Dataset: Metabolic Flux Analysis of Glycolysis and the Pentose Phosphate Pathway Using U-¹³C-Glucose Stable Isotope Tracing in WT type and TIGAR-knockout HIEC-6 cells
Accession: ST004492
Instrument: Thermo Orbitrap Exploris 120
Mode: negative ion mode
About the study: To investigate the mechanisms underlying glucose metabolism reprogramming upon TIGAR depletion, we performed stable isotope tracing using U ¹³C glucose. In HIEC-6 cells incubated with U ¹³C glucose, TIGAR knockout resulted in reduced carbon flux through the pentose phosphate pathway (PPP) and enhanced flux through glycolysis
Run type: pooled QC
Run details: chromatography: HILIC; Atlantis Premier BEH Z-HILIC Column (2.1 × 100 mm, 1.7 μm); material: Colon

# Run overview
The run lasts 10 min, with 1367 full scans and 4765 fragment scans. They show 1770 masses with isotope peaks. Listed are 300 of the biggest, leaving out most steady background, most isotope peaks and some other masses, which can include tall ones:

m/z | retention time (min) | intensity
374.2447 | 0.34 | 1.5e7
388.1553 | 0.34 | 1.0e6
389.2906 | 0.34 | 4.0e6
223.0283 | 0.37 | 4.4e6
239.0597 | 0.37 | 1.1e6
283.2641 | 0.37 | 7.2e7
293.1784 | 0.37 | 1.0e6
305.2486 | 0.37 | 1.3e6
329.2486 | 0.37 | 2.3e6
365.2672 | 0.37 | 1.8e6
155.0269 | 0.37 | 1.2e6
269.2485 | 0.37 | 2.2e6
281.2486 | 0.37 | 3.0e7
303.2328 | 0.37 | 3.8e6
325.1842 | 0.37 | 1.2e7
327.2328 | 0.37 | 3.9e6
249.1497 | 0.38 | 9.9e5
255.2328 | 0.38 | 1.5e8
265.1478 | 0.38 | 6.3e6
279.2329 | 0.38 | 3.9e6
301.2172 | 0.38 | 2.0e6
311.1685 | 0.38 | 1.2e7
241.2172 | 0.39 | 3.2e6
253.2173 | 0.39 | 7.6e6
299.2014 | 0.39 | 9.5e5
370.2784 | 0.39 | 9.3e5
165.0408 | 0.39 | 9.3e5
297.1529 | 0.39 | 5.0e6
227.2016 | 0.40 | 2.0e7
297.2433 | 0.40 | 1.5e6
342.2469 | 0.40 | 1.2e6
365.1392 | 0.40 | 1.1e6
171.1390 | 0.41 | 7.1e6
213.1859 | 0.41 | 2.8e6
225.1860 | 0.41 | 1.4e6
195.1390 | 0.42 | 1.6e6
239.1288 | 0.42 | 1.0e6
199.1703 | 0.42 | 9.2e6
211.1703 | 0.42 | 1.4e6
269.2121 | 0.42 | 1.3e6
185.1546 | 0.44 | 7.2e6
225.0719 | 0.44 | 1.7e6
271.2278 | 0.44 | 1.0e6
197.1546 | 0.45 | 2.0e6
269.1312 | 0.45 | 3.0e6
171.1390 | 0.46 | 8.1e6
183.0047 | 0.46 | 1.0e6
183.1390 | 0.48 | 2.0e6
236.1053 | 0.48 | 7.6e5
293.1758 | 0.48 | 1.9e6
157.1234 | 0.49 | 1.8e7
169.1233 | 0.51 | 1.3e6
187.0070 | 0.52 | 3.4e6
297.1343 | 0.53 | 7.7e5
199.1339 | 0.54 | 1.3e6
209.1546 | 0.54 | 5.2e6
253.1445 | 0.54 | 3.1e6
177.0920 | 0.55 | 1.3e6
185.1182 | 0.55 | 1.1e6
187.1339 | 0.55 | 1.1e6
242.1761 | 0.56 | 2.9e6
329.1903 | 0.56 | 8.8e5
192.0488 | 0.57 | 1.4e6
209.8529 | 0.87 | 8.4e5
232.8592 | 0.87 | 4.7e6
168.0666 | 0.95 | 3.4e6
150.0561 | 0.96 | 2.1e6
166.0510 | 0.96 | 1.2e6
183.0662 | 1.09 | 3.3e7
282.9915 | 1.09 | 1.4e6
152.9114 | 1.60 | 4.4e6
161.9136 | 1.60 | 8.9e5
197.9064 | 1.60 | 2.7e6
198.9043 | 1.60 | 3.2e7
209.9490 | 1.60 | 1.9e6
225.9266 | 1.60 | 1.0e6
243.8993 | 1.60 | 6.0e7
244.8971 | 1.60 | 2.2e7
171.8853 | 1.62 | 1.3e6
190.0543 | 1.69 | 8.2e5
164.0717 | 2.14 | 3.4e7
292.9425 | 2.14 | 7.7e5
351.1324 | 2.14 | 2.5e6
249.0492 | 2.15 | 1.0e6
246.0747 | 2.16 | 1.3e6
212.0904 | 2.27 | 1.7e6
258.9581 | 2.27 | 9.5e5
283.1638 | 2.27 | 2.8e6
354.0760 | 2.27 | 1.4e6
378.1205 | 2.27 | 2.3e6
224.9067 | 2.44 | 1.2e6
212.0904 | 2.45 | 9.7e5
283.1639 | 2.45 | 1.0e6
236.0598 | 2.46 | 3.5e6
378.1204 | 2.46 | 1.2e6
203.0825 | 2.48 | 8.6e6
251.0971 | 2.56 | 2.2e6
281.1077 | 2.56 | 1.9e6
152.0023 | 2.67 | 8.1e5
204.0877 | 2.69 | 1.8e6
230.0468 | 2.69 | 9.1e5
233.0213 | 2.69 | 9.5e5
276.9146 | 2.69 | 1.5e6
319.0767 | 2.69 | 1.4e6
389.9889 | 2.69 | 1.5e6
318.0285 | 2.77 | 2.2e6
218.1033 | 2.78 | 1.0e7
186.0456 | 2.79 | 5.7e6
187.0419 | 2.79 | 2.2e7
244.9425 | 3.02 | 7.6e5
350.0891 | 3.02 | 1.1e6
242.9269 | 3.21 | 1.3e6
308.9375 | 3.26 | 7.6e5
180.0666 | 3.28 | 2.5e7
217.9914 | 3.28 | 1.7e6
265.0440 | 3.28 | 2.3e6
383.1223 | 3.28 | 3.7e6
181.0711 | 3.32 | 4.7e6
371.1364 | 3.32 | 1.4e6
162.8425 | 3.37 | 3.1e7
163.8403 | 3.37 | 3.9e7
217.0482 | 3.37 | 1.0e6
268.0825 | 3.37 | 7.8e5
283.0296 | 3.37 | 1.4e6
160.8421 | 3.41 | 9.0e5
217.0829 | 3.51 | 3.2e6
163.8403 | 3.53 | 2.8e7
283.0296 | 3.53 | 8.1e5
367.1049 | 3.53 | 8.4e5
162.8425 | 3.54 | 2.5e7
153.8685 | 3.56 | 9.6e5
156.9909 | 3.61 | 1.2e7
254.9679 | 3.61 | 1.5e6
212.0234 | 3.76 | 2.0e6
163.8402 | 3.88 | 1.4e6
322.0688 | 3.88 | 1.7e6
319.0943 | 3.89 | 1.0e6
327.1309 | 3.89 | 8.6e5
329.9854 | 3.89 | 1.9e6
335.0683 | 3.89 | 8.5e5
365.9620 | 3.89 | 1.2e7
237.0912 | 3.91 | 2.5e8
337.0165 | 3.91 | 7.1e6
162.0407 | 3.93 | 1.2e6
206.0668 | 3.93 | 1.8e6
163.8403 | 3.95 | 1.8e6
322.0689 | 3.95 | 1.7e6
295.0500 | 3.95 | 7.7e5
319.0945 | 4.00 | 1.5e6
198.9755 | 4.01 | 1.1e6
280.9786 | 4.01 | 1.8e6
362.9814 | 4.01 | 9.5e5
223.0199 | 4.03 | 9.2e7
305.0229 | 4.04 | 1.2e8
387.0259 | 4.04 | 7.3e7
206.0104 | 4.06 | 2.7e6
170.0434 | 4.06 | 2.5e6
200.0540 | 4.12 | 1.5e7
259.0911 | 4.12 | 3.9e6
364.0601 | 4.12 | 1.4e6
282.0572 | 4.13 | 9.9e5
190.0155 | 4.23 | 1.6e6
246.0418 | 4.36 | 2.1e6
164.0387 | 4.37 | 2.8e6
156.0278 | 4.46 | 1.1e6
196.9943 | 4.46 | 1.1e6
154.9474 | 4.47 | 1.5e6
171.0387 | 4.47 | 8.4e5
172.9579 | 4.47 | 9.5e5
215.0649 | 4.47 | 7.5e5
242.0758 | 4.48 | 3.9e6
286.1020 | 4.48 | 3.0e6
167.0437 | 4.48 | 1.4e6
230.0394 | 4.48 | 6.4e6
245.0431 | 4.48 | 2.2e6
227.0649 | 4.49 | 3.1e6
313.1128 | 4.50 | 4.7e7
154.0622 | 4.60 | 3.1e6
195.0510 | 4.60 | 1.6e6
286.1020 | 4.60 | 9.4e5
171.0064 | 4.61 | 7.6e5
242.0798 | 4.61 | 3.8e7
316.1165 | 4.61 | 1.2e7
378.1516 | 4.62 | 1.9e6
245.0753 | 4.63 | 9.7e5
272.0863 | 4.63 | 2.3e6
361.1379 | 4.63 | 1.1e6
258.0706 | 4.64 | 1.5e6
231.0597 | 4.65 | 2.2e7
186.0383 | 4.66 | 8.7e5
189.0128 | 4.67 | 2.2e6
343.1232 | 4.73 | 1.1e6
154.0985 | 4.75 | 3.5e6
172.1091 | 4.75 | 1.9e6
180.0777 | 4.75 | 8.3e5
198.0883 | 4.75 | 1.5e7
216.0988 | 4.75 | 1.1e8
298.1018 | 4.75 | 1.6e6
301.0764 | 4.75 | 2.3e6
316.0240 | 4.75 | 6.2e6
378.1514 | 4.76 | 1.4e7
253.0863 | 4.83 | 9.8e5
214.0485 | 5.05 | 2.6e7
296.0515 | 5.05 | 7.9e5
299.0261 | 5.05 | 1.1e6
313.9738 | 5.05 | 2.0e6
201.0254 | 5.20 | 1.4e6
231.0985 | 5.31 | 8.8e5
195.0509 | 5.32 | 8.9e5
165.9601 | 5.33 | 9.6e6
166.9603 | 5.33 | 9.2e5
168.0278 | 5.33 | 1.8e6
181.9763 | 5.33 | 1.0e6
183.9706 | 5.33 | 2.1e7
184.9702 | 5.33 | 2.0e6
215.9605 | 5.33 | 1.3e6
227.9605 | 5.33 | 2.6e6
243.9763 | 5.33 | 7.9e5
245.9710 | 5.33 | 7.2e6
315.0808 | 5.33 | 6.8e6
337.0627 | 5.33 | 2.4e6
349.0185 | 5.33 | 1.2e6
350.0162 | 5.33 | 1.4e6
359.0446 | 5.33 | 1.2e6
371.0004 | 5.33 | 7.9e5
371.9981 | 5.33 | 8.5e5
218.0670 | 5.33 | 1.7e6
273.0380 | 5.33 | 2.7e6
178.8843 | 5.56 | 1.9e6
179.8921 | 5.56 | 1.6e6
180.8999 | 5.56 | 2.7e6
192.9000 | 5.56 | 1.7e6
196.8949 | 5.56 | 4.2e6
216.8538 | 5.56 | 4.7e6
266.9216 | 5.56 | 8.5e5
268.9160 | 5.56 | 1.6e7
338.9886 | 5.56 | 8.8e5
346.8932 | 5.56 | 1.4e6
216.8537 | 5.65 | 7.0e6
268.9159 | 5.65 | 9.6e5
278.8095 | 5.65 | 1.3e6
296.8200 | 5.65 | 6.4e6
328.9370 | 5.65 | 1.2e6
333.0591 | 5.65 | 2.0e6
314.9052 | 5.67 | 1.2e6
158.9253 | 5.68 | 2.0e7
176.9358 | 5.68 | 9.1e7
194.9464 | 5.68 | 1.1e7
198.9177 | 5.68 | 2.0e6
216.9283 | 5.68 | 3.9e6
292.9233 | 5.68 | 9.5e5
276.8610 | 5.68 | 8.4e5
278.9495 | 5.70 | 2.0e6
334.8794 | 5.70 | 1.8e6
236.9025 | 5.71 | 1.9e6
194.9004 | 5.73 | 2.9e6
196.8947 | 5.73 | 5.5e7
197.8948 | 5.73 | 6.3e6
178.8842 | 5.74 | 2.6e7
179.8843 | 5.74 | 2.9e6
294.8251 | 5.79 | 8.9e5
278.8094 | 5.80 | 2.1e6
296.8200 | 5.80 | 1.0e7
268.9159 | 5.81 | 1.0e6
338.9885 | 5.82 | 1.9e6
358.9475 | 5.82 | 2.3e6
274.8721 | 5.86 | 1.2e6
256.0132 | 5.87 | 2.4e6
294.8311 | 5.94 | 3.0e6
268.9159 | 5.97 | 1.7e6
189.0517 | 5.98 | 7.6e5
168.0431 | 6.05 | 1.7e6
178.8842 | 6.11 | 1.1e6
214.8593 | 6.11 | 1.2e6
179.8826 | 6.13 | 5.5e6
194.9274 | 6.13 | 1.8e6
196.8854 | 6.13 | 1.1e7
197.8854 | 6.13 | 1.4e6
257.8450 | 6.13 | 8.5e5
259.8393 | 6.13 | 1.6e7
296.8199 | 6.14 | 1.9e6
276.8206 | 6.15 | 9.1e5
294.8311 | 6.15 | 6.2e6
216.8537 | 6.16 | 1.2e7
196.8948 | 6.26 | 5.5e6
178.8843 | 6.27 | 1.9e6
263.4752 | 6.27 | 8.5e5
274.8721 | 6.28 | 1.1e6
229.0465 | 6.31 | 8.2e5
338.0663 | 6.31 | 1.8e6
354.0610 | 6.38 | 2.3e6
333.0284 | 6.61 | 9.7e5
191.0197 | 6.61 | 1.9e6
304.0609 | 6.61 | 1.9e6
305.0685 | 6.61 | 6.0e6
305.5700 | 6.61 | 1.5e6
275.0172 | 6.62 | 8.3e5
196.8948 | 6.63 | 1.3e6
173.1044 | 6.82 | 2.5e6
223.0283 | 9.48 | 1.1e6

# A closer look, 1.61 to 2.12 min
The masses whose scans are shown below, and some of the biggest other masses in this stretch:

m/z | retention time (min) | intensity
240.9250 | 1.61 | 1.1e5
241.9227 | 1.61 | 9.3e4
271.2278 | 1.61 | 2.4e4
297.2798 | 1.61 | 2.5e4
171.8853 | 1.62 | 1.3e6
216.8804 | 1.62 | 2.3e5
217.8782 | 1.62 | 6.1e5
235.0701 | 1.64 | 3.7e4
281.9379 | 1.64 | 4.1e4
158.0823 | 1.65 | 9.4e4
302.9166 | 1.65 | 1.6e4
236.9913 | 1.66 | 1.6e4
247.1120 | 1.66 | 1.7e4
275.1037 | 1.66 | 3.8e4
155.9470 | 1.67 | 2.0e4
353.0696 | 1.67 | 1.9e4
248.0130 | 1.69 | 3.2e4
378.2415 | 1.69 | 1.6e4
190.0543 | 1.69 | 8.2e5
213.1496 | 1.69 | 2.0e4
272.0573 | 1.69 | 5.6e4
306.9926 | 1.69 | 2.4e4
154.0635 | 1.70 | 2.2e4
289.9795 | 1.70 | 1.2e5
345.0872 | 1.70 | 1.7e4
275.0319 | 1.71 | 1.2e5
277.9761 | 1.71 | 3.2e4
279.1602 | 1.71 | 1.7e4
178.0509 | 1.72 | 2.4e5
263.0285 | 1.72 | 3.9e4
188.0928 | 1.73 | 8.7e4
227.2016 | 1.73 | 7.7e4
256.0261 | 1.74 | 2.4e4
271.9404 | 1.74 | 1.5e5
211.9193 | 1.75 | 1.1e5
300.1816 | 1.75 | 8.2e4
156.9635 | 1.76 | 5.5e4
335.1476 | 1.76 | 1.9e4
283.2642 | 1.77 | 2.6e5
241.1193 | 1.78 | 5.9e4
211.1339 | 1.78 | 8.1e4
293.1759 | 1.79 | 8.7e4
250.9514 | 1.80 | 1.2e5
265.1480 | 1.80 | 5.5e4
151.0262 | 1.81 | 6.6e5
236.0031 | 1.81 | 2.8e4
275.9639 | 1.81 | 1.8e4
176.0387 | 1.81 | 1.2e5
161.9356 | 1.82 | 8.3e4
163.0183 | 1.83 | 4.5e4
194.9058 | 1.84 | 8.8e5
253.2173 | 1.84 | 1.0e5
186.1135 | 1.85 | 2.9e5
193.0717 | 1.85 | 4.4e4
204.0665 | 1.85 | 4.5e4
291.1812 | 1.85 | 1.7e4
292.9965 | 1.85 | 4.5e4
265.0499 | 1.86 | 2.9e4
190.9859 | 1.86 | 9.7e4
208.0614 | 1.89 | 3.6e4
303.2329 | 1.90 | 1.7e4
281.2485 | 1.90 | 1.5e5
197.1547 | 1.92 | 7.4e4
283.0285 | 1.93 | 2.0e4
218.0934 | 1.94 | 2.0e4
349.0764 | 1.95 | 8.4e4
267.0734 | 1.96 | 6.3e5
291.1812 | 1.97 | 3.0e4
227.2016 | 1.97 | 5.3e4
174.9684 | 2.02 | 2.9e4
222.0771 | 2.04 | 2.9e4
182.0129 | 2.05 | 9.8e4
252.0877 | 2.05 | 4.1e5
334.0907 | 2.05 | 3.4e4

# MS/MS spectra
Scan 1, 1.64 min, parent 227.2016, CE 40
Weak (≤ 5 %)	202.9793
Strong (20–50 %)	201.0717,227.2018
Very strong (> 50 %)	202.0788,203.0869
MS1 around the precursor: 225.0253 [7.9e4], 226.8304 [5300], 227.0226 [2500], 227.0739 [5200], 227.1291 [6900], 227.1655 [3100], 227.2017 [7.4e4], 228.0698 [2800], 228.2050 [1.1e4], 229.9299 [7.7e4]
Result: The ion is C14H27O2-. Much of the strong signal is not assigned to this ion.

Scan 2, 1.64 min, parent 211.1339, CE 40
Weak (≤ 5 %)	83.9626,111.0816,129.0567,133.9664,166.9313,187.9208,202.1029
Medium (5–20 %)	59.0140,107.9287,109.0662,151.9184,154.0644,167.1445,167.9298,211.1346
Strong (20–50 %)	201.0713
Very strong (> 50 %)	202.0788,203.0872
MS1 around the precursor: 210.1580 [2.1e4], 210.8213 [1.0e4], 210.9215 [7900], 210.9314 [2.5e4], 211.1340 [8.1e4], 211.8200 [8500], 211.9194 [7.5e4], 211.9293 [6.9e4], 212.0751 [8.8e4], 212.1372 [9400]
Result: Likely formula C12H20O3 ([M-H]-, ion C12H19O3-). Much of the strong signal is not assigned to this ion.

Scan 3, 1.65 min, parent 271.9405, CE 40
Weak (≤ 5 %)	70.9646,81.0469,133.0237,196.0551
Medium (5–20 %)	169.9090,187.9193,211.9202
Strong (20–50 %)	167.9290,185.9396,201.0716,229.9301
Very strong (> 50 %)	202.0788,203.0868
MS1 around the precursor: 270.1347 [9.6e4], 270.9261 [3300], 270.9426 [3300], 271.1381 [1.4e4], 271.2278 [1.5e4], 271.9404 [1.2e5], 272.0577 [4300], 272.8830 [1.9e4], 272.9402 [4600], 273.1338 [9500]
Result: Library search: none. No formula scored well. Precursor loses C2H2O to 229.9301, C2H4O2 to 211.9202, C3H2O3 to 185.9396.

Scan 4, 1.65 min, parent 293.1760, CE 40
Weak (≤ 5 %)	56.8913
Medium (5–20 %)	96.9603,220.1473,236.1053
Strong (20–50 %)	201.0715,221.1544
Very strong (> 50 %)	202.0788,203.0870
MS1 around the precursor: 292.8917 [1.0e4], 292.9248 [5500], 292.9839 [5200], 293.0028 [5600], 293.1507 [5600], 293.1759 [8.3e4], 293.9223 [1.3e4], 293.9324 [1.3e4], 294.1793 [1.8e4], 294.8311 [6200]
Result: Tentative composition C17H25O4-. Much of the strong signal is not assigned to this ion.

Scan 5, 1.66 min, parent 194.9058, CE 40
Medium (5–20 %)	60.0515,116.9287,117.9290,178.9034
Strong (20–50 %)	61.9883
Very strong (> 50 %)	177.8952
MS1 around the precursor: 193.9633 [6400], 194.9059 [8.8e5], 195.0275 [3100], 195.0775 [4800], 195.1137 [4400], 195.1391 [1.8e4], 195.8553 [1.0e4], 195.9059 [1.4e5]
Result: Reads as inorganic or metal-containing ion.

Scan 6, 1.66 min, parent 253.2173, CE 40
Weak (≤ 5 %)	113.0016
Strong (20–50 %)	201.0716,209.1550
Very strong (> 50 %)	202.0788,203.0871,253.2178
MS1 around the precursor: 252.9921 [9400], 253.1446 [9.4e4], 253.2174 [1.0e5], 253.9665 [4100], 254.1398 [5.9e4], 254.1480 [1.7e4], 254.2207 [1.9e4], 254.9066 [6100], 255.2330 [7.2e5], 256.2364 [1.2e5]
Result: Likely formula C16H30O2 ([M-H]-, ion C16H29O2-). Much of the strong signal is not assigned to this ion. The spectrum may be mixed.

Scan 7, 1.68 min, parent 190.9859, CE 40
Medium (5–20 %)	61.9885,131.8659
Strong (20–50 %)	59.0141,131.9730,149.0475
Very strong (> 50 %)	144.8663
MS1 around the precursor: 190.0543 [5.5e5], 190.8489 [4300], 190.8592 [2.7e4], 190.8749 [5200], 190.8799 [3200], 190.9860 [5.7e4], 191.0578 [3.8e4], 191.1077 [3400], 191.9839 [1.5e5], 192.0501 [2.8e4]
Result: Reads as inorganic or metal-containing ion. The spectrum may be mixed.

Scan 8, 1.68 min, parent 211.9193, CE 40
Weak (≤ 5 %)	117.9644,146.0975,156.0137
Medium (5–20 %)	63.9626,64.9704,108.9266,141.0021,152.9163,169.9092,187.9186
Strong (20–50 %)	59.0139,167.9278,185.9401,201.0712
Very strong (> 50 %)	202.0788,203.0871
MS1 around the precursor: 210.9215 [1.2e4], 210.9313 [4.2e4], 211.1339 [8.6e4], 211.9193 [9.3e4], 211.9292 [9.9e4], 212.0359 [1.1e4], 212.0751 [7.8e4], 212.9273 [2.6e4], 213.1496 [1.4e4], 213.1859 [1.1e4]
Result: Reads as inorganic or metal-containing ion. The spectrum may be mixed.

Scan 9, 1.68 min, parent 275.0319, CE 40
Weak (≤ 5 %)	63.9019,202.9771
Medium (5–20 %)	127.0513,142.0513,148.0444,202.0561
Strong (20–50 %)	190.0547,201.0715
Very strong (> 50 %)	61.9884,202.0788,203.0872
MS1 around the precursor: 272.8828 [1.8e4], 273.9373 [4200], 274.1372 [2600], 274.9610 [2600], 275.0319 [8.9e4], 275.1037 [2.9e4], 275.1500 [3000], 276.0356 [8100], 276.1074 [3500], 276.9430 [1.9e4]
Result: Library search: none. No formula scored well.

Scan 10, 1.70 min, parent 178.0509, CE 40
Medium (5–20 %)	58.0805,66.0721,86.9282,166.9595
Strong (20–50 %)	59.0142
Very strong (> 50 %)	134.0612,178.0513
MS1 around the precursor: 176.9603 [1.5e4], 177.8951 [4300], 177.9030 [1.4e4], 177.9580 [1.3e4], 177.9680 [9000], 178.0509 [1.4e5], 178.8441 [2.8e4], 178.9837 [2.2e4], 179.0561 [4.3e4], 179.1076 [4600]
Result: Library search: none. No formula scored well. Precursor loses CO2 to 134.0612.

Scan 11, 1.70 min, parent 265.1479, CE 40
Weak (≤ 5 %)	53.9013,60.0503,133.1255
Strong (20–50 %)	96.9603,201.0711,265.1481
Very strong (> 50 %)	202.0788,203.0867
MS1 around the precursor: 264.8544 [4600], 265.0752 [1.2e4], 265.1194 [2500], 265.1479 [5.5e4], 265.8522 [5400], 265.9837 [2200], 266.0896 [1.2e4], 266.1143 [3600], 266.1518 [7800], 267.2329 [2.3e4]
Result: The ion is C12H25O4S-. Much of the strong signal is not assigned to this ion.

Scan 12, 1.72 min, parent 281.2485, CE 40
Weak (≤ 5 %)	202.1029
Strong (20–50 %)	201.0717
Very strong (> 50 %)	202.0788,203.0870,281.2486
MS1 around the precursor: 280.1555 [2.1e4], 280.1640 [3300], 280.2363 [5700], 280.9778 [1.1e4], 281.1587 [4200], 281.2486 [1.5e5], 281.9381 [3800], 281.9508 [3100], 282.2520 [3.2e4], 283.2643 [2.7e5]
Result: The ion is C18H33O2-. Much of the strong signal is not assigned to this ion.

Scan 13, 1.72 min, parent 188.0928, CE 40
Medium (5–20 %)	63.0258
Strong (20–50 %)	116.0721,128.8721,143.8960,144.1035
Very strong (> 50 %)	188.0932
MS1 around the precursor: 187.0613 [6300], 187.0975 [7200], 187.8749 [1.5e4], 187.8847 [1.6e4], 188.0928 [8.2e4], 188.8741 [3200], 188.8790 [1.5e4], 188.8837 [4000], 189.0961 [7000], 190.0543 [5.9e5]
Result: Likely formula C8H15NO4 ([M-H]-, ion C8H14NO4-).

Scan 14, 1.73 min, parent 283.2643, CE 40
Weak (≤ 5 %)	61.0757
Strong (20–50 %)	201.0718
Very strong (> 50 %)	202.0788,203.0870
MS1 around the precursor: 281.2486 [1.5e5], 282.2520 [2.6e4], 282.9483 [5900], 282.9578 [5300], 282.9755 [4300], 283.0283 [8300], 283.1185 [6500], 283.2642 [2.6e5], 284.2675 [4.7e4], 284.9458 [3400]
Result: The ion is C18H35O2-. Much of the strong signal is not assigned to this ion.

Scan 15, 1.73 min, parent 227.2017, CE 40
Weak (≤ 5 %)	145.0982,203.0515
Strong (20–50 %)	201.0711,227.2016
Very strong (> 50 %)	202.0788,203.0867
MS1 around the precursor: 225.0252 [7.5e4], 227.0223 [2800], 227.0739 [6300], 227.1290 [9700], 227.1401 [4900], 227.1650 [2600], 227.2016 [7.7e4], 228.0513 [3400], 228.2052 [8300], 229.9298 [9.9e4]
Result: The ion is C14H27O2-. Much of the strong signal is not assigned to this ion.

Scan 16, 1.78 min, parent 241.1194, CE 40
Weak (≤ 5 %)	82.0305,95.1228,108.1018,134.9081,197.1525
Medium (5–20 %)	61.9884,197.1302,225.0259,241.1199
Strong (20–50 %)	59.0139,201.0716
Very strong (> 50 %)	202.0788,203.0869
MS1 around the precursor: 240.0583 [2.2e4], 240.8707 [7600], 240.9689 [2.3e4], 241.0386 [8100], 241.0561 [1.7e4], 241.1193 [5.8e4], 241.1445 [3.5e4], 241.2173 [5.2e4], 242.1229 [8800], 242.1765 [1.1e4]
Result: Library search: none. No formula scored well. The spectrum may be mixed.

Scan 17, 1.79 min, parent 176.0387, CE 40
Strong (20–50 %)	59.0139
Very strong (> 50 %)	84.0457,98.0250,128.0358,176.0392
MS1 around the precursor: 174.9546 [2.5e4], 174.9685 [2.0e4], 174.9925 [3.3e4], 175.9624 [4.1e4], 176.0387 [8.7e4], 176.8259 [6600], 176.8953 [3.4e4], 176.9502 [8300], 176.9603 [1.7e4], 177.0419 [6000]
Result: [M-H]- of C6H11NO3S, probably N-formyl-l-methionine, CSCCC(NC=O)C(=O)O. Likely class: Carboxylic acids and derivatives.
Annotated peaks:
  m/z 59.0139 C2H3O2- acetate or sugar cross-ring ion
  m/z 84.0457 C4H6NO-
  m/z 98.0250 C4H4NO2-
  m/z 128.0358 C5H6NO3-
  m/z 176.0392 C6H10NO3S- precursor
Candidates for C6H11NO3S [M-H]-, with the chance of each:
  N-formyl-l-methionine, CSCCC(NC=O)C(=O)O 73%
  none of these 27%

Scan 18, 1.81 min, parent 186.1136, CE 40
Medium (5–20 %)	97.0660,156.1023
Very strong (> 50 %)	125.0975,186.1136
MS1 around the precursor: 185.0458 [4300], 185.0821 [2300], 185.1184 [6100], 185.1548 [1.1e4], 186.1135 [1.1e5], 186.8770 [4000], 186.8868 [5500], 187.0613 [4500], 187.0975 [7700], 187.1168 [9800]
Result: Likely formula C9H17NO3 ([M-H]-, ion C9H16NO3-).
Annotated peaks:
  m/z 97.0660 C6H9O-
  m/z 125.0975 C8H13O-
  m/z 156.1023 C8H14NO2-
  m/z 186.1136 C9H16NO3- precursor

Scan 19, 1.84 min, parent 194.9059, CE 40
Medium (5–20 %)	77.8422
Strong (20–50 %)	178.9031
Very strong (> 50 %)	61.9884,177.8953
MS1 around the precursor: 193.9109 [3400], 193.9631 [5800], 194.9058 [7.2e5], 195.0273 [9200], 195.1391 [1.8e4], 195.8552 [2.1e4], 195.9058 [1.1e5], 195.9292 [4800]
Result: Reads as inorganic or metal-containing ion.

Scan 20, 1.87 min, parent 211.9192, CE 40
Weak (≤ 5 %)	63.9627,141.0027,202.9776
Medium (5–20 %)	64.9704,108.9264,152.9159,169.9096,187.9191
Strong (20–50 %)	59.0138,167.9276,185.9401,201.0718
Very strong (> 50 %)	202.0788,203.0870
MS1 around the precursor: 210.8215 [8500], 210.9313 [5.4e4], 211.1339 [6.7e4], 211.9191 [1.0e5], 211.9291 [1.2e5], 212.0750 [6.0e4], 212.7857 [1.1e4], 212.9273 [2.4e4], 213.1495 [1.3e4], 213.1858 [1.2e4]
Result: Reads as inorganic or metal-containing ion. The spectrum may be mixed.

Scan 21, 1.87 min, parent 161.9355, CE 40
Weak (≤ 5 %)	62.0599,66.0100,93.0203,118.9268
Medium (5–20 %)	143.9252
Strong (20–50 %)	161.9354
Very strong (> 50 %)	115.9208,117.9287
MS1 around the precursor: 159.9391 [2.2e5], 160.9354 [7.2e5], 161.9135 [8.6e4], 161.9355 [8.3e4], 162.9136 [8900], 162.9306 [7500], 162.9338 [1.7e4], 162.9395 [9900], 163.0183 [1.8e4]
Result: Reads as inorganic or metal-containing ion. The spectrum may be mixed.

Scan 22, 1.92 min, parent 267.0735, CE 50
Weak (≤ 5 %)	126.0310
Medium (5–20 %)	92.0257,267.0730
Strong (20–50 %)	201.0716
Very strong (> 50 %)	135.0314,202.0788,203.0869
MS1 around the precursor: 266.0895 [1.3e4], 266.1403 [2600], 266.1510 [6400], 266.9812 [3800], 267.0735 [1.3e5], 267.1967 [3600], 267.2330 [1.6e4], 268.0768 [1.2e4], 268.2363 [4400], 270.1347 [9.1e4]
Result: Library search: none. No formula scored well. Precursor loses C5H8O4 to 135.0314.

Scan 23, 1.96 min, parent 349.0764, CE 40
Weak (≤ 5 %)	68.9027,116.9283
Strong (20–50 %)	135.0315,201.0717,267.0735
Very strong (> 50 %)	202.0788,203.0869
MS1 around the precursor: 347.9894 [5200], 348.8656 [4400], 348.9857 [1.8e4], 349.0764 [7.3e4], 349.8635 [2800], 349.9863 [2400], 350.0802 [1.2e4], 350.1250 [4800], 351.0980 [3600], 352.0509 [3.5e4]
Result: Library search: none. Formula candidates: C18H13N4O2S-, score 0.37.

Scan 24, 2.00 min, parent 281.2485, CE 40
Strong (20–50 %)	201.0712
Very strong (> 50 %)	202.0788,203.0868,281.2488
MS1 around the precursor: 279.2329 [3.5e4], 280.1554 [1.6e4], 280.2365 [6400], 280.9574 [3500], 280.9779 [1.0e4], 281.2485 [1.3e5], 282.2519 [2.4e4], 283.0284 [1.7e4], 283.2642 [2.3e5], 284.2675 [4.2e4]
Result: The ion is C18H33O2-. Much of the strong signal is not assigned to this ion.

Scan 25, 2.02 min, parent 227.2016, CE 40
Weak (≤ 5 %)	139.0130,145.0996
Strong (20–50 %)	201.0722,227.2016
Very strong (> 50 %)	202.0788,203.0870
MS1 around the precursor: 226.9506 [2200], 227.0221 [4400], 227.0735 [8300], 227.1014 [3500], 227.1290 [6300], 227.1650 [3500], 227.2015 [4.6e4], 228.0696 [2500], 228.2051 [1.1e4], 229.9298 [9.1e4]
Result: The ion is C14H27O2-. Much of the strong signal is not assigned to this ion.

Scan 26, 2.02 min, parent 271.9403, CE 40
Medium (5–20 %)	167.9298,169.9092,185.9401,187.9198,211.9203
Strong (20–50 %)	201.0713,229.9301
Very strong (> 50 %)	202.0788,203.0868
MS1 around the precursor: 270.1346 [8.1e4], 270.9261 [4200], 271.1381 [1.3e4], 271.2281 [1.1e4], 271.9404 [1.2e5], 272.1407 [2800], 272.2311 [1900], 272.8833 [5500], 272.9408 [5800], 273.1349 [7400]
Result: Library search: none. No formula scored well. Precursor loses C2H2O to 229.9301, C2H4O2 to 211.9203, C3H2O3 to 185.9401.

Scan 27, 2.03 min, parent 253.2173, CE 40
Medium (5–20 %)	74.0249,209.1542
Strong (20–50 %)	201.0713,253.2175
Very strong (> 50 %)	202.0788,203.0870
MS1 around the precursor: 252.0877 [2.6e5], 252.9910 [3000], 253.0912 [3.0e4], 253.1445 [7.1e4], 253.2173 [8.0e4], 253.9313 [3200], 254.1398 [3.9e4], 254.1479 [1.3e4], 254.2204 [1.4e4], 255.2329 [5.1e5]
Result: Likely formula C16H30O2 ([M-H]-, ion C16H29O2-). Much of the strong signal is not assigned to this ion. The spectrum may be mixed.

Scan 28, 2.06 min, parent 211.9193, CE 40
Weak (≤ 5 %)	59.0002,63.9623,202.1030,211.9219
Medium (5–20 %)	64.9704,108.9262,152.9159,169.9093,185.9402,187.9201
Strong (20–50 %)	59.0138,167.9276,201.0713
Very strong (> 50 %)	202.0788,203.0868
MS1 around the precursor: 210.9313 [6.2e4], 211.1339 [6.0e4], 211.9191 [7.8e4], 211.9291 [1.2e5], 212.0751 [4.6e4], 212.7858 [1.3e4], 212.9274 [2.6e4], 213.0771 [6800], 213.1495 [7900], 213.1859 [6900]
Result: Reads as inorganic or metal-containing ion. The spectrum may be mixed.

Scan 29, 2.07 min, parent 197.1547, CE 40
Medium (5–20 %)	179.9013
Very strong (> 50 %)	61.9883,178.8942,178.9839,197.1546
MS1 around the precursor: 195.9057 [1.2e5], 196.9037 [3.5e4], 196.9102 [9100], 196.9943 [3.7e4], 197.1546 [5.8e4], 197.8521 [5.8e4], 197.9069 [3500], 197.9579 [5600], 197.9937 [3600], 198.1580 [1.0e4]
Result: Tentative composition C12H21O2-. Much of the strong signal is not assigned to this ion. The spectrum may be mixed.

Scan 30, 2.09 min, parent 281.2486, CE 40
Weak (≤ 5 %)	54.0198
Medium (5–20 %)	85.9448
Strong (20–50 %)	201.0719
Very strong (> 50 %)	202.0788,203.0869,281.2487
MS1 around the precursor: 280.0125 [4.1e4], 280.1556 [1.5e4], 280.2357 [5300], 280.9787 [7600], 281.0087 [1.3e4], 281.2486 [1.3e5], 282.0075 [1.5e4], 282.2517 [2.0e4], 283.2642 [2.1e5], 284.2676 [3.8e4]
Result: The ion is C18H33O2-. Much of the strong signal is not assigned to this ion.

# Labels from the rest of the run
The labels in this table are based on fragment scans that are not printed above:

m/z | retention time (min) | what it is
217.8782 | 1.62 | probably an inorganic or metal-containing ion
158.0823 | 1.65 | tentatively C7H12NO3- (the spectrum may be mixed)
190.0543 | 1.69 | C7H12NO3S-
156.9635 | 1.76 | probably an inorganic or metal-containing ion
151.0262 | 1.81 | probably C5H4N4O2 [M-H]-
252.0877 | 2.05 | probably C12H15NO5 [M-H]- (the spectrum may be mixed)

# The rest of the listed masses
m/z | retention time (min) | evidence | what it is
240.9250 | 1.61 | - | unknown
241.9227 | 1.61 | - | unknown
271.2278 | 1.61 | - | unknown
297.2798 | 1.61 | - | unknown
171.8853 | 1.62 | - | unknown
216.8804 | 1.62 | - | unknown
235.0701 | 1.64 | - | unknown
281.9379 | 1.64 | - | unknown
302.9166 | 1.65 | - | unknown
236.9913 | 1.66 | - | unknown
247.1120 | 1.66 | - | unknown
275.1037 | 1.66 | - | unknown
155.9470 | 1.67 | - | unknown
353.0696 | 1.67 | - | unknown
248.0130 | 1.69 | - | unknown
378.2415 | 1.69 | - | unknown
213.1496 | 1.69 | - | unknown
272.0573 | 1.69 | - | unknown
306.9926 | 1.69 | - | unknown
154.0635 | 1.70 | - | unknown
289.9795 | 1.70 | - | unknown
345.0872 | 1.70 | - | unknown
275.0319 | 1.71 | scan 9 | unknown
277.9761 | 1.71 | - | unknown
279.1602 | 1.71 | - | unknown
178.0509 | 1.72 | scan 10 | unknown
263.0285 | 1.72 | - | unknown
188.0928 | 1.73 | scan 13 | probably C8H15NO4 [M-H]-
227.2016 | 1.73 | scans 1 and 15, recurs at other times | probably C14H27O2- (the spectrum may be mixed) (perhaps background, or a peak's tail)
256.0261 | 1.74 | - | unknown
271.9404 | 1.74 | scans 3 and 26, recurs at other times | unknown (perhaps background, or a peak's tail)
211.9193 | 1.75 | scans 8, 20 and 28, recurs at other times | probably an inorganic or metal-containing ion (perhaps background, or a peak's tail)
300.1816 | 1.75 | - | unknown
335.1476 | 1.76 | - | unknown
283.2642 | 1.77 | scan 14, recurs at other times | probably C18H35O2- (the spectrum may be mixed) (perhaps background, or a peak's tail)
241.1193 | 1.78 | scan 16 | unknown
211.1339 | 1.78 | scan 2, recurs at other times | probably C12H20O3 [M-H]- (the spectrum may be mixed) (perhaps background, or a peak's tail)
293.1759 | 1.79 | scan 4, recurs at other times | tentatively C17H25O4- (the spectrum may be mixed) (perhaps background, or a peak's tail)
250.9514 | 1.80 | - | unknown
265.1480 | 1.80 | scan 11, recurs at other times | probably C12H25O4S- (the spectrum may be mixed) (perhaps background, or a peak's tail)
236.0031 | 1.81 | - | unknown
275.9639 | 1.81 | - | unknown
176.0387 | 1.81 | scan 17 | likely N-formyl-l-methionine, C6H11NO3S [M-H]-
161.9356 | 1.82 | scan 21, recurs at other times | probably an inorganic or metal-containing ion (perhaps background, or a peak's tail)
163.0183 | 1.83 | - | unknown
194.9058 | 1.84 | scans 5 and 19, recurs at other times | probably an inorganic or metal-containing ion (perhaps background, or a peak's tail)
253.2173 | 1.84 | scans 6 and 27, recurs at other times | probably C16H30O2 [M-H]- (the spectrum may be mixed) (perhaps background, or a peak's tail)
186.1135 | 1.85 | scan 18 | probably C9H17NO3 [M-H]-
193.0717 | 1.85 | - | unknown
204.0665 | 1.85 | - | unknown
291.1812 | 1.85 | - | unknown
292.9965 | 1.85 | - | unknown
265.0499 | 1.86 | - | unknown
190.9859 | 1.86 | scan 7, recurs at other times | probably an inorganic or metal-containing ion (perhaps background, or a peak's tail)
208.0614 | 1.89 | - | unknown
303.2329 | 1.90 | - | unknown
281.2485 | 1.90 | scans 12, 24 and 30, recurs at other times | probably C18H33O2- (the spectrum may be mixed) (perhaps background, or a peak's tail)
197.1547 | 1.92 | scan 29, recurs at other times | tentatively C12H21O2- (the spectrum may be mixed) (perhaps background, or a peak's tail)
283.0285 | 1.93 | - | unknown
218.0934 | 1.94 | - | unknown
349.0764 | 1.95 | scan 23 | unknown
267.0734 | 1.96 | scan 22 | unknown
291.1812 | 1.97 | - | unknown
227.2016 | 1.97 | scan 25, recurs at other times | probably C14H27O2- (the spectrum may be mixed) (perhaps background, or a peak's tail)
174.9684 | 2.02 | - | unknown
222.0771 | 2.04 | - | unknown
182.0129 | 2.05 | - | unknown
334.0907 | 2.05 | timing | probably [M-H+CH3COONa]- of the molecule that gives 252.0877 (C12H15NO5)

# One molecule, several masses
- At 2.05 min, 2 masses probably come from one molecule, C12H15NO5: 252.0877 [M-H]- and 334.0907 [M-H+CH3COONa]-.